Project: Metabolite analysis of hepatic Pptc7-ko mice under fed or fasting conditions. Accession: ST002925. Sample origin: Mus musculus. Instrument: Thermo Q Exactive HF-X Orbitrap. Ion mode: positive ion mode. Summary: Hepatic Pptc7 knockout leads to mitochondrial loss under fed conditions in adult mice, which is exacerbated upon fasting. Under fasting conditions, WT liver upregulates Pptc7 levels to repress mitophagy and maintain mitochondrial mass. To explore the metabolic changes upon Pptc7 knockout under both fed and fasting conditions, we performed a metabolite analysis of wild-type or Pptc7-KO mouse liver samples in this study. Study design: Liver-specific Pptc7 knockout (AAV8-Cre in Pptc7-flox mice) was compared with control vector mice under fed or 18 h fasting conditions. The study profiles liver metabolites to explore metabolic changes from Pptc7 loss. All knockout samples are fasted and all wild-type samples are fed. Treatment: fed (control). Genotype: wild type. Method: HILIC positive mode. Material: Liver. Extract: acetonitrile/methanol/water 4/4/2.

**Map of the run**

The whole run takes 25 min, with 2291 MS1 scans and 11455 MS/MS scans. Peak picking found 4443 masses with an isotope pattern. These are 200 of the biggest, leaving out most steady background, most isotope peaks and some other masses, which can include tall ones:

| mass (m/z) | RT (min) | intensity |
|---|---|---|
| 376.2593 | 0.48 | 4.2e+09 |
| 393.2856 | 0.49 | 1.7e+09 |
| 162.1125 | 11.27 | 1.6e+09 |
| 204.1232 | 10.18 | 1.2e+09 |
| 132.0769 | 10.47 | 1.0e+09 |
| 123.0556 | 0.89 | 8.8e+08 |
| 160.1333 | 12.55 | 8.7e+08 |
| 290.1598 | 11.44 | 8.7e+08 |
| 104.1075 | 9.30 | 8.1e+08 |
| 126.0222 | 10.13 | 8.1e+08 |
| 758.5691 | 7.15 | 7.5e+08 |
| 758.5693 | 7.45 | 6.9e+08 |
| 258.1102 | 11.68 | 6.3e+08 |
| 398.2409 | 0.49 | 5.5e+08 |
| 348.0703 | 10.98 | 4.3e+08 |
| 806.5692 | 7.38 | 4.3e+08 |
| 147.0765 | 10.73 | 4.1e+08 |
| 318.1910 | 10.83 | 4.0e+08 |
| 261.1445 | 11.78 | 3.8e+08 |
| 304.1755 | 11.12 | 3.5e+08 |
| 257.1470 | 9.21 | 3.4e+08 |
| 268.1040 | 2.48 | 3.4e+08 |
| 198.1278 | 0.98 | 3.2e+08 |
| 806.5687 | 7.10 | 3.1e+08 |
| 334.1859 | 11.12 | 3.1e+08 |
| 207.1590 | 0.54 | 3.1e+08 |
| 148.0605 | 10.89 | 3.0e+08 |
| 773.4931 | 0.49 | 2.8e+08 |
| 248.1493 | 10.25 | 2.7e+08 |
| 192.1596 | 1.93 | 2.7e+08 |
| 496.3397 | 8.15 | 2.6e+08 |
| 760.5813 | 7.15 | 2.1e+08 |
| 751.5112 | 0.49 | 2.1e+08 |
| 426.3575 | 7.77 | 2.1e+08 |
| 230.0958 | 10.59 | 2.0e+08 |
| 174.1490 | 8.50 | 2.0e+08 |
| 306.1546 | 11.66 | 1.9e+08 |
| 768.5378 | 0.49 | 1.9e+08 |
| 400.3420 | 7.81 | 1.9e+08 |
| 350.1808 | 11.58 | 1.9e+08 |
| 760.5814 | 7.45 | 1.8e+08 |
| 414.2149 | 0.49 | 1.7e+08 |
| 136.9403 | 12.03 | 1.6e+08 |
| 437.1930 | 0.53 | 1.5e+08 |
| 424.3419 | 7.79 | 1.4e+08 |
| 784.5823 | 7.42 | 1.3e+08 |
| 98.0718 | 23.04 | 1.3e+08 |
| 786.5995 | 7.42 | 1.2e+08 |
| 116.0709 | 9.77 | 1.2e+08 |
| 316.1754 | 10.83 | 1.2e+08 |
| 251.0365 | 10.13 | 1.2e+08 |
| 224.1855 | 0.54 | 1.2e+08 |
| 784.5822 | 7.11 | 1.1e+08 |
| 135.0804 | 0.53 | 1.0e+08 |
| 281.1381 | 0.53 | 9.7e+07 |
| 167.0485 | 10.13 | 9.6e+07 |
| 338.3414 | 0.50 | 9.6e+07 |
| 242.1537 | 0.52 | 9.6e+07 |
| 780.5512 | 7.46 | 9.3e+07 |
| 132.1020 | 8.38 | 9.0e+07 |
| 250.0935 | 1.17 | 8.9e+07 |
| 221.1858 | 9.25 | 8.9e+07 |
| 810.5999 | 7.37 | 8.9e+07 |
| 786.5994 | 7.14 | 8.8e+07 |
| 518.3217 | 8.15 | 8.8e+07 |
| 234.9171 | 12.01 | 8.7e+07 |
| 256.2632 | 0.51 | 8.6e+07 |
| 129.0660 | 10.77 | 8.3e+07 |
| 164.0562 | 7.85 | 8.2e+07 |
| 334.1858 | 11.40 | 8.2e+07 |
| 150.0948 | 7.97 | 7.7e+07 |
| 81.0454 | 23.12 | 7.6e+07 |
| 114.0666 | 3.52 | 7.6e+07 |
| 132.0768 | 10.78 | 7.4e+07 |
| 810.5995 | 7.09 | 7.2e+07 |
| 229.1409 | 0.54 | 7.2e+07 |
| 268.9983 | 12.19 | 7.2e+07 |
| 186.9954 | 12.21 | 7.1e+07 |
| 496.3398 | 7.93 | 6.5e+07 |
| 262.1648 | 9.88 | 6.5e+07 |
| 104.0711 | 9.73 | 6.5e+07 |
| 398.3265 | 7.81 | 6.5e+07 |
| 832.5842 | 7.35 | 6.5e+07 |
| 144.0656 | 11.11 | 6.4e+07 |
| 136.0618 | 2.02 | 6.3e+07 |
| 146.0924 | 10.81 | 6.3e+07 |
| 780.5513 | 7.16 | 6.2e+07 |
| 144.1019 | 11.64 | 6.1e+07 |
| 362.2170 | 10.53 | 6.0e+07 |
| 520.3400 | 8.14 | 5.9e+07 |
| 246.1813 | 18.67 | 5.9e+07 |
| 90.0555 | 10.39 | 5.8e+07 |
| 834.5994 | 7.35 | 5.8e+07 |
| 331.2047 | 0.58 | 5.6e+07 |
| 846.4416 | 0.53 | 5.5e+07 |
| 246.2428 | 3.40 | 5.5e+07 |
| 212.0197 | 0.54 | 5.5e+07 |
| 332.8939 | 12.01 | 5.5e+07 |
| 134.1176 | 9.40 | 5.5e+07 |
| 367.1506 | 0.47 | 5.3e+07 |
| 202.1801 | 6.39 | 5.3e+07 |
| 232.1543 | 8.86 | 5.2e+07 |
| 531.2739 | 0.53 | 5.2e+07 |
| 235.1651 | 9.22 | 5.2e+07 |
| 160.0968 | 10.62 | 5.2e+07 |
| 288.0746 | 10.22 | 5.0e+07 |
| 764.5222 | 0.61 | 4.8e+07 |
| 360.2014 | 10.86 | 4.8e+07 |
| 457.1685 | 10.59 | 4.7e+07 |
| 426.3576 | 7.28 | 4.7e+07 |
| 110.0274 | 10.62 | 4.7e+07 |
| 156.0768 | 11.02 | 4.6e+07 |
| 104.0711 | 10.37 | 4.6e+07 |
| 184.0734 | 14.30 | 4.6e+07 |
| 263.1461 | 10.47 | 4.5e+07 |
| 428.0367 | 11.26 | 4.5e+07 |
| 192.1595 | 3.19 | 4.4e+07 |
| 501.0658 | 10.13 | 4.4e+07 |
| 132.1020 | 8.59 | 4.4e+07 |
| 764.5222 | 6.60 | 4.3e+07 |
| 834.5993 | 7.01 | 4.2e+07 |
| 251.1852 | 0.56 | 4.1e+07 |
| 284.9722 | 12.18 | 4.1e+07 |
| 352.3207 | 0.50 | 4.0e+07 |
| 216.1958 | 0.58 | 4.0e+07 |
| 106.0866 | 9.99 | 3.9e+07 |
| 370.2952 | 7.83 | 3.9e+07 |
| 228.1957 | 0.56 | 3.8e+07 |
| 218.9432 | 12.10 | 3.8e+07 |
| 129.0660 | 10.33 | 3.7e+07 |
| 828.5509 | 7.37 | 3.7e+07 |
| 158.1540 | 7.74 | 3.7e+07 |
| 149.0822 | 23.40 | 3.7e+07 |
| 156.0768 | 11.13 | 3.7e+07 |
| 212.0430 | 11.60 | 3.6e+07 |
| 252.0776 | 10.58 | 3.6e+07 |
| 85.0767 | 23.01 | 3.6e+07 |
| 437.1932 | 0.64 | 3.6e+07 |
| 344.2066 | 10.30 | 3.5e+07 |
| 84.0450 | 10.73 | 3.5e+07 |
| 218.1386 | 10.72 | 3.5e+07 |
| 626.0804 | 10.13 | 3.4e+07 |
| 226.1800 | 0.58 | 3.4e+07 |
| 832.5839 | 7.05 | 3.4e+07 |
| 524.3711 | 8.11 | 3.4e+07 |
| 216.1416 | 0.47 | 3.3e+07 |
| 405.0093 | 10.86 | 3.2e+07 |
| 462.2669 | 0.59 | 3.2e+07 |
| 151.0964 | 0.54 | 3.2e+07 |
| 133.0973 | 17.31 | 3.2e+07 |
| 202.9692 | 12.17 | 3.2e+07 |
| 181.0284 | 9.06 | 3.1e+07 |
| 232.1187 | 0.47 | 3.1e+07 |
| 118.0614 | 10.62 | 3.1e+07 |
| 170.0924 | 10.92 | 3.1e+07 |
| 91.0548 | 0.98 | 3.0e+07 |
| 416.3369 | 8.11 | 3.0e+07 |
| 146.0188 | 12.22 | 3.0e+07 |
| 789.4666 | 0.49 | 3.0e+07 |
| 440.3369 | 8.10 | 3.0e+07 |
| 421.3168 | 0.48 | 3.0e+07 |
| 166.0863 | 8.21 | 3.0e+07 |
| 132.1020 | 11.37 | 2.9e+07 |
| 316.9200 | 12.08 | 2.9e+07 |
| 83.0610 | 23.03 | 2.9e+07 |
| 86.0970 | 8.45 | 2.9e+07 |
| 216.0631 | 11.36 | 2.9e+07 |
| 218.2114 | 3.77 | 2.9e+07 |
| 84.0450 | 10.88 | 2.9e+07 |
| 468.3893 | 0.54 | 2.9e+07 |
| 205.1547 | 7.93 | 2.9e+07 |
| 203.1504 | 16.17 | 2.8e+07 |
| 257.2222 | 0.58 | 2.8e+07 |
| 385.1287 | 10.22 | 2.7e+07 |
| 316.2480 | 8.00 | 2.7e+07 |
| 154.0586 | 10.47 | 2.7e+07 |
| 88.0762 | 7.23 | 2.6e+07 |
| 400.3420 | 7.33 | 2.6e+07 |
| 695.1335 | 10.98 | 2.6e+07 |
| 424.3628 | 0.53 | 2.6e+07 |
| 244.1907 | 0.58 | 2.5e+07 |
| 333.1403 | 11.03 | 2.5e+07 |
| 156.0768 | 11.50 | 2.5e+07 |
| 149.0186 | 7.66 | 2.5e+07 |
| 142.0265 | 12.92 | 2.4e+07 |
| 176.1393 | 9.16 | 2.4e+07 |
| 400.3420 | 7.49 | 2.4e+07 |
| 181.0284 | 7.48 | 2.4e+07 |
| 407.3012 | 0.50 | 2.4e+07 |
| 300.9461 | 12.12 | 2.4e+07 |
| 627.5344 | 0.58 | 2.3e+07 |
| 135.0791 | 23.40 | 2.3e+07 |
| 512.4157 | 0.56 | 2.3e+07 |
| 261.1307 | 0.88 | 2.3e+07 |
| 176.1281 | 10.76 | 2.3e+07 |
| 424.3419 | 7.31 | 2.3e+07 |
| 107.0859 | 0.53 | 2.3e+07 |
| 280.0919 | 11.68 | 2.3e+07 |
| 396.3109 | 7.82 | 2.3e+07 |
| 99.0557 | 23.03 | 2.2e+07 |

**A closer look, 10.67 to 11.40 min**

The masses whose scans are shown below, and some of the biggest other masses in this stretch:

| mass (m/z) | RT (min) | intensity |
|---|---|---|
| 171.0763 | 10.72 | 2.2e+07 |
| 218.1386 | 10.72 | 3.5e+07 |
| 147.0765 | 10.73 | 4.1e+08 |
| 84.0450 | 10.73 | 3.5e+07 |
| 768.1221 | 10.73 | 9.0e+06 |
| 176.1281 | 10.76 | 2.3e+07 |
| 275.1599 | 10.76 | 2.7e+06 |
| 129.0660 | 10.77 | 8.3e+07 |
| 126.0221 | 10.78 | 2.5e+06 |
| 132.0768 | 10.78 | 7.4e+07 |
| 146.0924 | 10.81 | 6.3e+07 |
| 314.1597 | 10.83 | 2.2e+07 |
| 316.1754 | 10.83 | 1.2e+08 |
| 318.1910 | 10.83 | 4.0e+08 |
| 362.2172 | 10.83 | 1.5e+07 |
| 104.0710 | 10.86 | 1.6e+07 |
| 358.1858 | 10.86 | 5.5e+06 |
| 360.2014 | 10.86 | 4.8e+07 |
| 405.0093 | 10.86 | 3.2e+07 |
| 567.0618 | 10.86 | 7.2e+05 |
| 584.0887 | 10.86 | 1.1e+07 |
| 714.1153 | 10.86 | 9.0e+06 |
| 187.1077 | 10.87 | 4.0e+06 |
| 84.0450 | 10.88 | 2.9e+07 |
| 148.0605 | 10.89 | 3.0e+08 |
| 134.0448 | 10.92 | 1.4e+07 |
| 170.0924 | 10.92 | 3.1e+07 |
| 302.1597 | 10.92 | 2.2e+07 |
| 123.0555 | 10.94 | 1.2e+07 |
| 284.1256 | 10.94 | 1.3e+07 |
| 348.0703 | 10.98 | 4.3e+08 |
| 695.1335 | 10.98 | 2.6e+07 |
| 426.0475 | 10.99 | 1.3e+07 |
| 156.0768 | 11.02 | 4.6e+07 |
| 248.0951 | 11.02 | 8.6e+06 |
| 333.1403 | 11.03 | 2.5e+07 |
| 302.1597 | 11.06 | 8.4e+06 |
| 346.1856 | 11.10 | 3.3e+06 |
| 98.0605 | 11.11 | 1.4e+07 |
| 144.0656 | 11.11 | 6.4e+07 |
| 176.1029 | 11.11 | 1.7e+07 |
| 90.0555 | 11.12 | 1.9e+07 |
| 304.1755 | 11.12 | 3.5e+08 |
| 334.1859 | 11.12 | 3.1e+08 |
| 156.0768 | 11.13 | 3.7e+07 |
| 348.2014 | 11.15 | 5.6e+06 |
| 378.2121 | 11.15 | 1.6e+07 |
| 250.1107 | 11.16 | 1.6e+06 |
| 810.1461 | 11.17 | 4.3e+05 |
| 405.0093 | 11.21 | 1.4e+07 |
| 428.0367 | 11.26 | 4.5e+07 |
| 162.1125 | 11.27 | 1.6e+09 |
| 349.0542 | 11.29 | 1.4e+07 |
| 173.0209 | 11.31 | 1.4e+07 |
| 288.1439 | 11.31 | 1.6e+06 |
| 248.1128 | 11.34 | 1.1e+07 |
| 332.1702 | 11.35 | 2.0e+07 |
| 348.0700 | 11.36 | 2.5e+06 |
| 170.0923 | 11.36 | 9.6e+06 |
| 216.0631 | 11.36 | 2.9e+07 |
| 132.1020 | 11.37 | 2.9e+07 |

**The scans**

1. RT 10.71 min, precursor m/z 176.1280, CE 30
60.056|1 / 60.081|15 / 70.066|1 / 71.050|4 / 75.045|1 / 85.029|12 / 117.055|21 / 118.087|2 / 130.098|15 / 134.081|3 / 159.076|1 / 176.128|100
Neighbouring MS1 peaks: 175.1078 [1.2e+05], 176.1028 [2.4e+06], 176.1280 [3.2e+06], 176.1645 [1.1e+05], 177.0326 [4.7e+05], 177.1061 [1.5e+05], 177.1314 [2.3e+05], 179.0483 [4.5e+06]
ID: Ion formula C8H18NO3+; adduct and structure open. Estimated probability 1.00.
Fragment ions: 60.081 C3H10N+ | 71.050 C4H7O+ | 85.029 C4H5O2+ | 117.055 C5H9O3+ (loss of C3H9N) | 118.087 C5H12NO2+ (loss of C3H6O) | 134.081 C5H12NO3+ (loss of C3H6) | 176.128 C8H18NO3+ precursor

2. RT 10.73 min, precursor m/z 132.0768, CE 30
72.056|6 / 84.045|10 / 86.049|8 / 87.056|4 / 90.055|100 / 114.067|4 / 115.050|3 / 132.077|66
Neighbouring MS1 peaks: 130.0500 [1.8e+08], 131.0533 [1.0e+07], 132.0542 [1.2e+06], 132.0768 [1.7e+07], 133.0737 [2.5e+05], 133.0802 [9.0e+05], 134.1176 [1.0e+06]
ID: Putatively Creatine (C4H9N3O2, [M+H]+): CN(CC(=O)O)C(=N)N. Class: Organic acids and derivatives > Carboxylic acids and derivatives.
Fragment ions: 87.056 C3H7N2O+ (loss of CH3NO) | 90.055 C3H8NO2+ (loss of CH2N2) | 114.067 C4H8N3O+ (loss of H2O) | 115.050 C4H7N2O2+ (loss of NH3) | 132.077 C4H10N3O2+ precursor

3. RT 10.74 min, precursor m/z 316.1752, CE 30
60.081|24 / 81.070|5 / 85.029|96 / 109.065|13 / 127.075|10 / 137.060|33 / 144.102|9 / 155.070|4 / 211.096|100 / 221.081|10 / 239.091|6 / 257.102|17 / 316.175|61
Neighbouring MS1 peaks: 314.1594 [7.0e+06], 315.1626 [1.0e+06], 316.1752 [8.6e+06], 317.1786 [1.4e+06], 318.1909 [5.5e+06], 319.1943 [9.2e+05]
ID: Lipid: CAR 8:2;O2 (C15H25NO6, [M+H]+).
Fragment ions: 60.081 C3H10N+ | 81.070 C6H9+ | 85.029 C4H5O2+ | 109.065 C7H9O+ | 127.075 C7H11O2+ | 137.060 C8H9O2+ | 144.102 C7H14NO2+ | 155.070 C8H11O3+ | 211.096 C11H15O4+ | 221.081 C12H13O4+ | 239.091 C12H15O5+ | 257.102 C12H17O6+ (loss of C3H9N) | 316.175 C15H26NO6+ precursor

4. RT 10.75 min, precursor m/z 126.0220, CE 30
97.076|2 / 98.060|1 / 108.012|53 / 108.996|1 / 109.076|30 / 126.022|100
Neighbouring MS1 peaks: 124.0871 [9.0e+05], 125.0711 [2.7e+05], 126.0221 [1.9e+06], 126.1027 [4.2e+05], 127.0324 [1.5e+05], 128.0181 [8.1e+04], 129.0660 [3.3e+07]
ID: Taurine, NCCS(=O)(=O)O; C2H7NO3S, [M+H]+. No standard was run. Estimated probability 0.94. Likely class: Organic sulfonic acids and derivatives.
Fragment ions: 108.012 C2H6NO2S+ (loss of H2O) | 126.022 C2H8NO3S+ precursor
Ranked candidates for C2H7NO3S [M+H]+: Taurine, NCCS(=O)(=O)O 0.94 | other 0.06

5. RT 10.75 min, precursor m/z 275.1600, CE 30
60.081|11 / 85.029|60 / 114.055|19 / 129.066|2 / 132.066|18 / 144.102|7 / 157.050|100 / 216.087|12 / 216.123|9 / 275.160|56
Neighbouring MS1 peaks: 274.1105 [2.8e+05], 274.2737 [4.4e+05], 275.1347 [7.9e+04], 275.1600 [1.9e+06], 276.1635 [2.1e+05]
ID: Ion C12H23N2O5+, likely [M+H]+ of C12H22N2O5; structure open. Estimated probability 0.90. Likely class: Fatty Acyls.
Fragment ions: 60.081 C3H10N+ | 85.029 C4H5O2+ | 114.055 C5H8NO2+ | 132.066 C5H10NO3+ | 144.102 C7H14NO2+ | 157.050 C7H9O4+ | 216.087 C9H14NO5+ (loss of C3H9N) | 216.123 C10H18NO4+ (loss of C2H5NO) | 275.160 C12H23N2O5+ precursor
Ranked candidates for C12H22N2O5 [M+H]+: CC(=O)NCCC(=O)OC(CC(=O)[O-])C[N+](C)(C)C (in silico) 0.20 | other 0.80

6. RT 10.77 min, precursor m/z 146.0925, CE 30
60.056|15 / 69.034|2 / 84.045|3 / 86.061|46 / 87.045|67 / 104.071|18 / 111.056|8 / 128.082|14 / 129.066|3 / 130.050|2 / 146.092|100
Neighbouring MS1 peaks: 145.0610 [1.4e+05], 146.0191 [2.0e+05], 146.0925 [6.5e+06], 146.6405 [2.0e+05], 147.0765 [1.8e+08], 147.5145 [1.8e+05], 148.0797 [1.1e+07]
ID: 4-guanidinobutanoic acid, C5H11N3O2, [M+H]+, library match (level 2). SMILES N=C(N)NCCCC(=O)O. Class: Organic acids and derivatives / Carboxylic acids and derivatives.
Fragment ions: 69.034 C4H5O+ (loss of CH7N3O) | 86.061 C4H8NO+ (loss of CH4N2O) | 87.045 C4H7O2+ (loss of CH5N3) | 104.071 C4H10NO2+ (loss of CH2N2) | 111.056 C5H7N2O+ (loss of H2O + NH3) | 128.082 C5H10N3O+ (loss of H2O) | 129.066 C5H9N2O2+ (loss of NH3) | 146.092 C5H12N3O2+ precursor

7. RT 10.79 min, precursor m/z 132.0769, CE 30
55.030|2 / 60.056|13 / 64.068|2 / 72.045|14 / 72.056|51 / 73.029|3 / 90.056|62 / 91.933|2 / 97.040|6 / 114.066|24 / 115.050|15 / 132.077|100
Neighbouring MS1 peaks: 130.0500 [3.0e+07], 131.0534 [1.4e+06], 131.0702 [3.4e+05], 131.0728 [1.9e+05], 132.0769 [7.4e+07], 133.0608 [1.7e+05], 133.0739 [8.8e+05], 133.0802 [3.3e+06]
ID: Ion C4H10N3O2+, likely [M+H]+ of C4H9N3O2; structure open. Estimated probability 1.00. Likely class: Organonitrogen compounds.
Fragment ions: 72.045 C3H6NO+ (loss of CH4N2O) | 73.029 C3H5O2+ (loss of CH5N3) | 90.056 C3H8NO2+ (loss of CH2N2) | 97.040 C4H5N2O+ (loss of H2O + NH3) | 114.066 C4H8N3O+ (loss of H2O) | 115.050 C4H7N2O2+ (loss of NH3) | 132.077 C4H10N3O2+ precursor
Ranked candidates for C4H9N3O2 [M+H]+: 3-Guanidinopropionic acid, NC(N)=NCCC(=O)O 0.18 | 3-(hydrazinylmethylideneamino)propanoic acid, NN=CNCCC(=O)O 0.07 | other 0.75

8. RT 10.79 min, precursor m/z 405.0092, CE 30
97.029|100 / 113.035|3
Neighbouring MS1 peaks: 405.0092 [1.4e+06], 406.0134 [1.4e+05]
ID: Neutral formula C9H14N2O12P2 ([M+H]+); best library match Uridine 5'-diphosphate, SMILES O=c1ccn(C2OC(COP(=O)(O)OP(=O)(O)O)C(O)C2O)c(=O)[nH]1. Belongs to Pyrimidine nucleotides.
Fragment ions: 97.029 C5H5O2+ | 113.035 C4H5N2O2+

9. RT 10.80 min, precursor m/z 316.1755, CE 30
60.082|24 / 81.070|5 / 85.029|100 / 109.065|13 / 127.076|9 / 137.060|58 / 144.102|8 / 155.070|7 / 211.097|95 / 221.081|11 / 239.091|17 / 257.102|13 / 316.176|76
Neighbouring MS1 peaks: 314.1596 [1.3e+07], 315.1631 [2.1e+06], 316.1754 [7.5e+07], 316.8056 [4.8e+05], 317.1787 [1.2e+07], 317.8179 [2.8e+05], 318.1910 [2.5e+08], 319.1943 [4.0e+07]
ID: Fragments are those of a acylcarnitine. Mass fits CAR 8:2;O2, C15H25NO6, as [M+H]+.
Fragment ions: 60.082 C3H10N+ | 81.070 C6H9+ | 85.029 C4H5O2+ | 109.065 C7H9O+ | 127.076 C7H11O2+ | 137.060 C8H9O2+ | 144.102 C7H14NO2+ | 155.070 C8H11O3+ | 211.097 C11H15O4+ | 221.081 C12H13O4+ | 239.091 C12H15O5+ | 257.102 C12H17O6+ (loss of C3H9N) | 316.176 C15H26NO6+ precursor

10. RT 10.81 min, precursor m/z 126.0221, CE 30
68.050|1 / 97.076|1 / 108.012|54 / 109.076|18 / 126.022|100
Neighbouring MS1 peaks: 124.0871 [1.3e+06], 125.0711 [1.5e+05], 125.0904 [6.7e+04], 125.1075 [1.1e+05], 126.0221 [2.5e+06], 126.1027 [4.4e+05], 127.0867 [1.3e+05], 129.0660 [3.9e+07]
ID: Taurine, NCCS(=O)(=O)O; C2H7NO3S, [M+H]+. No standard was run. Estimated probability 0.94. Likely class: Organic sulfonic acids and derivatives.
Fragment ions: 108.012 C2H6NO2S+ (loss of H2O) | 126.022 C2H8NO3S+ precursor
Ranked candidates for C2H7NO3S [M+H]+: Taurine, NCCS(=O)(=O)O 0.94 | other 0.06

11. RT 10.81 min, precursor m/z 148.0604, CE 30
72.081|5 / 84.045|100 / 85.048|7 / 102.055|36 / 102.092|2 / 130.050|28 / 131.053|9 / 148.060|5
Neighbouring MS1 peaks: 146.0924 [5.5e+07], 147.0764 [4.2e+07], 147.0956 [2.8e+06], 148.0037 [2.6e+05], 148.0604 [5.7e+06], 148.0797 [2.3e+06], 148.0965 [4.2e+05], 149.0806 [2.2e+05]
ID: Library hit: glutamic acid; C5H9NO4; [M+H]+; NC(CCC(=O)O)C(=O)O. Belongs to Carboxylic acids and derivatives.
Fragment ions: 84.045 C4H6NO+ (loss of CH2O2 + H2O) | 102.055 C4H8NO2+ (loss of CH2O2) | 130.050 C5H8NO3+ (loss of H2O) | 148.060 C5H10NO4+ precursor

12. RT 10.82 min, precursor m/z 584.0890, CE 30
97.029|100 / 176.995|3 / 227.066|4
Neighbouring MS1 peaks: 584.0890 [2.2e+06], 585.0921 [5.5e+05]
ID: Ion formula C15H28N3O17P2+; adduct and structure open. Estimated probability 0.97. Likely class: Pyrimidine nucleotides.
Fragment ions: 97.029 C5H5O2+

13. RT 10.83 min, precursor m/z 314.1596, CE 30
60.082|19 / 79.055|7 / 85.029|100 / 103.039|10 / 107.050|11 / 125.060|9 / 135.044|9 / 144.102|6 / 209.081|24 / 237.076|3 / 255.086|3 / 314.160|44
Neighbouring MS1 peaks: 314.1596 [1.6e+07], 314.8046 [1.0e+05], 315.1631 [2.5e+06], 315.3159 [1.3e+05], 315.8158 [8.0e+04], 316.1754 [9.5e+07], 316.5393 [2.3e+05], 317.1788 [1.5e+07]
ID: Ion C15H24NO6+, likely [M+H]+ of C15H23NO6; structure open. Estimated probability 0.95. Likely class: Fatty Acyls.
Fragment ions: 60.082 C3H10N+ | 79.055 C6H7+ | 85.029 C4H5O2+ | 103.039 C4H7O3+ | 107.050 C7H7O+ | 125.060 C7H9O2+ | 135.044 C8H7O2+ | 144.102 C7H14NO2+ | 209.081 C11H13O4+ | 314.160 C15H24NO6+ precursor

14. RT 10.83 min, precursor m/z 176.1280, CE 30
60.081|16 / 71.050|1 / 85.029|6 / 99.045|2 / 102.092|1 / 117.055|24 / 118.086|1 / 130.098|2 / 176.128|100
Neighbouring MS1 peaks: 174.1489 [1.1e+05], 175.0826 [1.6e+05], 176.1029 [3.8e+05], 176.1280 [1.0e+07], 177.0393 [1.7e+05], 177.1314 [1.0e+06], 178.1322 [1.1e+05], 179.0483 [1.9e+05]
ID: Ion formula C8H18NO3+; adduct and structure open. Estimated probability 1.00.
Fragment ions: 60.081 C3H10N+ | 71.050 C4H7O+ | 85.029 C4H5O2+ | 99.045 C5H7O2+ | 102.092 C5H12NO+ (loss of C3H6O2) | 117.055 C5H9O3+ (loss of C3H9N) | 118.086 C5H12NO2+ (loss of C3H6O) | 176.128 C8H18NO3+ precursor

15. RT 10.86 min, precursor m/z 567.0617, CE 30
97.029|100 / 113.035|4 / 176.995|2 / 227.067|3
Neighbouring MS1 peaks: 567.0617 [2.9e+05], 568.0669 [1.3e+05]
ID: Fragments with one fitting formula: 97.029 C5H5O2+. No formula scored well. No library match.

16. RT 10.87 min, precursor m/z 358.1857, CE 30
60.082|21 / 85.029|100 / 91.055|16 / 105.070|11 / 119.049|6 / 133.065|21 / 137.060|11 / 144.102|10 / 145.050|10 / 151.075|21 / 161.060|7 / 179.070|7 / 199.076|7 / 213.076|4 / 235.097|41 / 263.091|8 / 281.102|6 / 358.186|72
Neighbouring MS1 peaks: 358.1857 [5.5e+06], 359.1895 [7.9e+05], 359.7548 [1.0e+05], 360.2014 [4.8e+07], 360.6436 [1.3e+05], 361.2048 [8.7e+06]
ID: Best ion formula, uncertain: C17H28NO7+. Estimated probability 0.54.
Fragment ions: 60.082 C3H10N+ | 85.029 C4H5O2+ | 91.055 C7H7+ | 105.070 C8H9+ | 119.049 C8H7O+ | 133.065 C9H9O+ | 137.060 C8H9O2+ | 144.102 C7H14NO2+ | 145.050 C6H9O4+ | 151.075 C9H11O2+ | 161.060 C10H9O2+ | 179.070 C10H11O3+ | 263.091 C14H15O5+ | 281.102 C14H17O6+ | 358.186 C17H28NO7+ precursor

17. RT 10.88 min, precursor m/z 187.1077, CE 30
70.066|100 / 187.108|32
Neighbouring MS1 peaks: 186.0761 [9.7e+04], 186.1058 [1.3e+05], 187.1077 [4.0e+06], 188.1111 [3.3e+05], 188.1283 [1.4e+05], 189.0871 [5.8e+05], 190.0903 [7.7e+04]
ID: Ion formula C8H15N2O3+; adduct and structure open. Estimated probability 0.98. Likely class: Carboxylic acids and derivatives. A better scan would help confirm this.
Fragment ions: 70.066 C4H8N+ | 187.108 C8H15N2O3+ precursor
Ranked candidates for C8H14N2O3 [M+H]+: Alanyl-proline, CC(N)C(=O)N1CCCC1C(=O)O 0.24 | Methyl prolylglycinate, COC(=O)CNC(=O)C1CCCN1 0.07 | other 0.69

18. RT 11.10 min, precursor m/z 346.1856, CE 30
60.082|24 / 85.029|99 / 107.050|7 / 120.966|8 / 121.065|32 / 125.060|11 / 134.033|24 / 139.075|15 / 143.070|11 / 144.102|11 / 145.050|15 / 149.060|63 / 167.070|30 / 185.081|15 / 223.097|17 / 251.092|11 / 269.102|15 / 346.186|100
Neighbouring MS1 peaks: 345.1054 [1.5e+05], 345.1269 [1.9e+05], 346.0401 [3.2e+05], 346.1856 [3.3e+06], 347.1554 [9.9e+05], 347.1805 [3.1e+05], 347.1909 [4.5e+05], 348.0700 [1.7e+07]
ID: A weak lead: CAR 9:2;O3, C16H27NO7, [M+H]+. Estimated probability 0.65.
Fragment ions: 60.082 C3H10N+ | 85.029 C4H5O2+ | 107.050 C7H7O+ | 121.065 C8H9O+ | 125.060 C7H9O2+ | 139.075 C8H11O2+ | 143.070 C7H11O3+ | 144.102 C7H14NO2+ | 145.050 C6H9O4+ | 149.060 C9H9O2+ | 167.070 C9H11O3+ | 185.081 C9H13O4+ | 251.092 C13H15O5+ | 269.102 C13H17O6+ | 346.186 C16H28NO7+ precursor

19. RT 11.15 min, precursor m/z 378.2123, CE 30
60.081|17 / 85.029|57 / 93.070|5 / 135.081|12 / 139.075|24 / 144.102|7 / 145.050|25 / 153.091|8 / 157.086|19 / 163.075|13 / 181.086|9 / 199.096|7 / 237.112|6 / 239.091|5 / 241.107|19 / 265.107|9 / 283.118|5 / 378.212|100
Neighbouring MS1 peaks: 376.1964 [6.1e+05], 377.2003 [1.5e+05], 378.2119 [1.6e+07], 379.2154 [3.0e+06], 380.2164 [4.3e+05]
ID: A weak lead: CAR 10:1;O4, C17H31NO8, [M+H]+. Estimated probability 0.68.
Fragment ions: 60.081 C3H10N+ | 85.029 C4H5O2+ | 93.070 C7H9+ | 135.081 C9H11O+ | 139.075 C8H11O2+ | 144.102 C7H14NO2+ | 145.050 C6H9O4+ | 153.091 C9H13O2+ | 157.086 C8H13O3+ | 163.075 C10H11O2+ | 181.086 C10H13O3+ | 199.096 C10H15O4+ | 265.107 C14H17O5+ | 283.118 C14H19O6+ | 378.212 C17H32NO8+ precursor

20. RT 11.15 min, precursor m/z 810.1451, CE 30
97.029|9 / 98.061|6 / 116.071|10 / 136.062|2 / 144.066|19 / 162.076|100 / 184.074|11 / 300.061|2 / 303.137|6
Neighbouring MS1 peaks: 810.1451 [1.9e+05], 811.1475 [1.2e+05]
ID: Fragments with one fitting formula: 162.076 C6H12NO4+, 144.066 C6H10NO3+, 116.071 C5H10NO2+, 98.061 C5H8NO+, 97.029 C5H5O2+. No formula scored well. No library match.

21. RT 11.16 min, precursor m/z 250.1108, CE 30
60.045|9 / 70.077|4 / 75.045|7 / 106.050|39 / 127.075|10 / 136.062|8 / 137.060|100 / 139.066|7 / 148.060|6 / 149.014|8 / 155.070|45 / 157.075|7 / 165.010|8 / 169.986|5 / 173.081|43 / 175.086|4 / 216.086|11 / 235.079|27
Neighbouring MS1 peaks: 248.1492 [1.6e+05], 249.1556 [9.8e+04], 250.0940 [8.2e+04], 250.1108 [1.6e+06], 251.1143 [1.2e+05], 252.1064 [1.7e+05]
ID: Candidate ion formulas, none certain: C10H20NO4S+ 0.80. If right, neutral C10H19NO4S, [M+H]+. Under C10H20NO4S+: assigned ions: 173.081 C8H13O4+, 155.070 C8H11O3+, 148.060 C5H10NO4+, 137.060 C8H9O2+, 127.075 C7H11O2+, 106.050 C3H8NO3+, 75.045 C3H7O2+, 60.045 C2H6NO+. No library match.

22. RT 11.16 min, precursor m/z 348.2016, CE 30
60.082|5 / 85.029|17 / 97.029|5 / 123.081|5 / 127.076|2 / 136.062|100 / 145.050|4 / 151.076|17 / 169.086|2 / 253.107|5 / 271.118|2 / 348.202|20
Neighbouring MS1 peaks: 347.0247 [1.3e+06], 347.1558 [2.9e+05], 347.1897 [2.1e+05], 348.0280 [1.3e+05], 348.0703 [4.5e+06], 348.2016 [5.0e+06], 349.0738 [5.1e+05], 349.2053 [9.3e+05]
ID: Fragments with one fitting formula: 136.062 C5H6N5+, 85.029 C4H5O2+. Possible markers: 136.062 (protonated adenine), 85.029 (the acylcarnitine marker). No formula scored well. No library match.

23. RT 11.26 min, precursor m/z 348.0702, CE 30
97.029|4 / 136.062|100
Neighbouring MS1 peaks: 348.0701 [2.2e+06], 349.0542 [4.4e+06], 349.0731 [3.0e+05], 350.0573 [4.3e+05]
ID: [M+H]+ of C10H14N5O7P; a weak lead is adenosine 5'-monophosphate, Nc1ncnc2c1ncn2C1OC(COP(=O)(O)O)C(O)C1O or something close to it. A better scan would help confirm this. Estimated probability 0.54.
Fragment ions: 97.029 C5H5O2+ | 136.062 C5H6N5+
Ranked candidates for C10H14N5O7P [M+H]+: adenosine 5'-monophosphate, Nc1ncnc2c1ncn2C1OC(COP(=O)(O)O)C(O)C1O 0.40 | 2'-Adenylic acid, Nc1ncnc2c1ncn2C1OC(CO)C(O)C1OP(=O)(O)O 0.05 | 3'-AMP, Nc1ncnc2c1ncn2C1OC(CO)C(OP(=O)(O)O)C1O 0.04 | Alpha-adenosine monophosphate, Nc1ncnc2ncn(C3OC(COP(=O)(O)O)C(O)C3O)c12 0.03 | other 0.48

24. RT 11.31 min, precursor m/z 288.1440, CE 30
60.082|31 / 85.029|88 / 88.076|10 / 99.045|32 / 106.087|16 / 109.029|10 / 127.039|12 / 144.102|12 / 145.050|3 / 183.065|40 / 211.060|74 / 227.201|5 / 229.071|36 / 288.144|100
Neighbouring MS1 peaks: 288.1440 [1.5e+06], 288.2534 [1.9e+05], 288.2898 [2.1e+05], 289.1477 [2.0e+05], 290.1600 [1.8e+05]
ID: A weak lead: CAR 6:2;O2, C13H21NO6, [M+H]+. Estimated probability 0.66.
Fragment ions: 60.082 C3H10N+ | 85.029 C4H5O2+ | 88.076 C4H10NO+ | 99.045 C5H7O2+ | 106.087 C4H12NO2+ | 109.029 C6H5O2+ | 127.039 C6H7O3+ | 144.102 C7H14NO2+ | 183.065 C9H11O4+ | 211.060 C10H11O5+ | 229.071 C10H13O6+ (loss of C3H9N) | 288.144 C13H22NO6+ precursor

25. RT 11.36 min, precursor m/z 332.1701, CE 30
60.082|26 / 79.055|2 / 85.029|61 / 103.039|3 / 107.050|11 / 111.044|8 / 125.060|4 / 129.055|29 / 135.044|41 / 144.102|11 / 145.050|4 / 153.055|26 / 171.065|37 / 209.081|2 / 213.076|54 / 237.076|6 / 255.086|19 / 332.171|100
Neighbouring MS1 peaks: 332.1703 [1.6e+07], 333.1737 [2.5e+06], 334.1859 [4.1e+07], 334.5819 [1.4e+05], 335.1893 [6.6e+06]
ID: Likely the lipid CAR 8:2;O3 (C15H25NO7, [M+H]+). Estimated probability 0.75.
Fragment ions: 60.082 C3H10N+ | 85.029 C4H5O2+ | 103.039 C4H7O3+ | 107.050 C7H7O+ | 111.044 C6H7O2+ | 125.060 C7H9O2+ | 129.055 C6H9O3+ | 135.044 C8H7O2+ | 144.102 C7H14NO2+ | 145.050 C6H9O4+ | 153.055 C8H9O3+ | 171.065 C8H11O4+ | 213.076 C10H13O5+ | 237.076 C12H13O5+ | 255.086 C12H15O6+ | 332.171 C15H26NO7+ precursor

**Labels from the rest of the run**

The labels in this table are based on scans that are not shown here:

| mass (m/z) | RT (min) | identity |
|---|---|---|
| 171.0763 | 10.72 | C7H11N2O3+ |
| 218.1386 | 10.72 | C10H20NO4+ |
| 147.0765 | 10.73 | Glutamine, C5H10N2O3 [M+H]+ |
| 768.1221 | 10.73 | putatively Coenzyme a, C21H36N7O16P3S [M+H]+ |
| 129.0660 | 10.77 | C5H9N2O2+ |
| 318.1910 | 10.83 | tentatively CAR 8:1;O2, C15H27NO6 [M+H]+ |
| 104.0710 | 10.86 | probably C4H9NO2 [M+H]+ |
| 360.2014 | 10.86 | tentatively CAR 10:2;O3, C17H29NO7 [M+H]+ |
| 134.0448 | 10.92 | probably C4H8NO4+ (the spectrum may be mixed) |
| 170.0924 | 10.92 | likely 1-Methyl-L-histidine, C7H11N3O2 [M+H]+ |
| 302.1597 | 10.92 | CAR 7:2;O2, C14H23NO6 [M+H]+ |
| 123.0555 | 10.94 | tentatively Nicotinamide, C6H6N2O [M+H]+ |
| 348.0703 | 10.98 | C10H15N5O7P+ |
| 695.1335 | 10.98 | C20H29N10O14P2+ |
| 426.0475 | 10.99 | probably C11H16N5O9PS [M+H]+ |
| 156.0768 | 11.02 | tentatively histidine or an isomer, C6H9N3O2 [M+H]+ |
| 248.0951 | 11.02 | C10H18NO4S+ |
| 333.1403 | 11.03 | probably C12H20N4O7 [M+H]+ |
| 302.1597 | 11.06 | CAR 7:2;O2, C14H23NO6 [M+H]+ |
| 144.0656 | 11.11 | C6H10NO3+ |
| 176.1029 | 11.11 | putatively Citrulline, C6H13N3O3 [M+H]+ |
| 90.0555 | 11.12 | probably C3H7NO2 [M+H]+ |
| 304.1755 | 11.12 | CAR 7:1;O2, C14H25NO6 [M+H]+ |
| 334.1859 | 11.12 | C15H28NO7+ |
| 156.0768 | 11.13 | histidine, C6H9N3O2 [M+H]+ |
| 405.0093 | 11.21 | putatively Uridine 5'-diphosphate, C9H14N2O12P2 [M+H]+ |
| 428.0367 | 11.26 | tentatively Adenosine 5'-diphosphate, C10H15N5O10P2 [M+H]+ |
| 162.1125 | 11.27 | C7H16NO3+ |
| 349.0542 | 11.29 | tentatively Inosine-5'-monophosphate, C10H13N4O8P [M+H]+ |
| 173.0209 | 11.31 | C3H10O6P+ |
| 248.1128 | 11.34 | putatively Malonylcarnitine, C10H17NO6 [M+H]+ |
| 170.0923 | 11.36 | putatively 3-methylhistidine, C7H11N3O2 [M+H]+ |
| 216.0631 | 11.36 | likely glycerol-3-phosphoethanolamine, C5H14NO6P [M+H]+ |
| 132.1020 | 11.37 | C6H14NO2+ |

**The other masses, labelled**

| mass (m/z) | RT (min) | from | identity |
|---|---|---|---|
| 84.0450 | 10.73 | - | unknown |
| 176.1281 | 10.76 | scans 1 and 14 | C8H18NO3+ |
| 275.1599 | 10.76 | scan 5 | probably C12H22N2O5 [M+H]+ |
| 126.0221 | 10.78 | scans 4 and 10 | Taurine, C2H7NO3S [M+H]+ |
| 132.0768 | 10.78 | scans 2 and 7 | putatively Creatine, C4H9N3O2 [M+H]+ |
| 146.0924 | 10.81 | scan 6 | putatively 4-guanidinobutanoic acid, C5H11N3O2 [M+H]+ |
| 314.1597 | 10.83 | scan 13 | probably C15H23NO6 [M+H]+ |
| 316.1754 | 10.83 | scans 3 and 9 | CAR 8:2;O2, C15H25NO6 [M+H]+ |
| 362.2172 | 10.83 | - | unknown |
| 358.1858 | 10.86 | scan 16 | tentatively C17H28NO7+ |
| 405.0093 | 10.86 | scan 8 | putatively Uridine 5'-diphosphate, C9H14N2O12P2 [M+H]+ |
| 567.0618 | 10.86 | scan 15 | unknown |
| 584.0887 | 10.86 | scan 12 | C15H28N3O17P2+ |
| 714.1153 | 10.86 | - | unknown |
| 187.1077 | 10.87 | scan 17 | probably C8H15N2O3+ |
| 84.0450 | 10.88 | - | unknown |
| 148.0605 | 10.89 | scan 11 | putatively glutamic acid, C5H9NO4 [M+H]+ |
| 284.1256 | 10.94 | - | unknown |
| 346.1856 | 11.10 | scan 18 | tentatively CAR 9:2;O3, C16H27NO7 [M+H]+ |
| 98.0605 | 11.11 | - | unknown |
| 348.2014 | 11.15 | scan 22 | unknown |
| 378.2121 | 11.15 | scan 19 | tentatively CAR 10:1;O4, C17H31NO8 [M+H]+ |
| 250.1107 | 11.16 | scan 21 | unknown |
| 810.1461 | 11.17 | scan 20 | unknown |
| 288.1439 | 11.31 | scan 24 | tentatively CAR 6:2;O2, C13H21NO6 [M+H]+ |
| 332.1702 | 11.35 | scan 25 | likely CAR 8:2;O3, C15H25NO7 [M+H]+ |
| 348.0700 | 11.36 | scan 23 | tentatively adenosine 5'-monophosphate or an isomer, C10H14N5O7P [M+H]+ |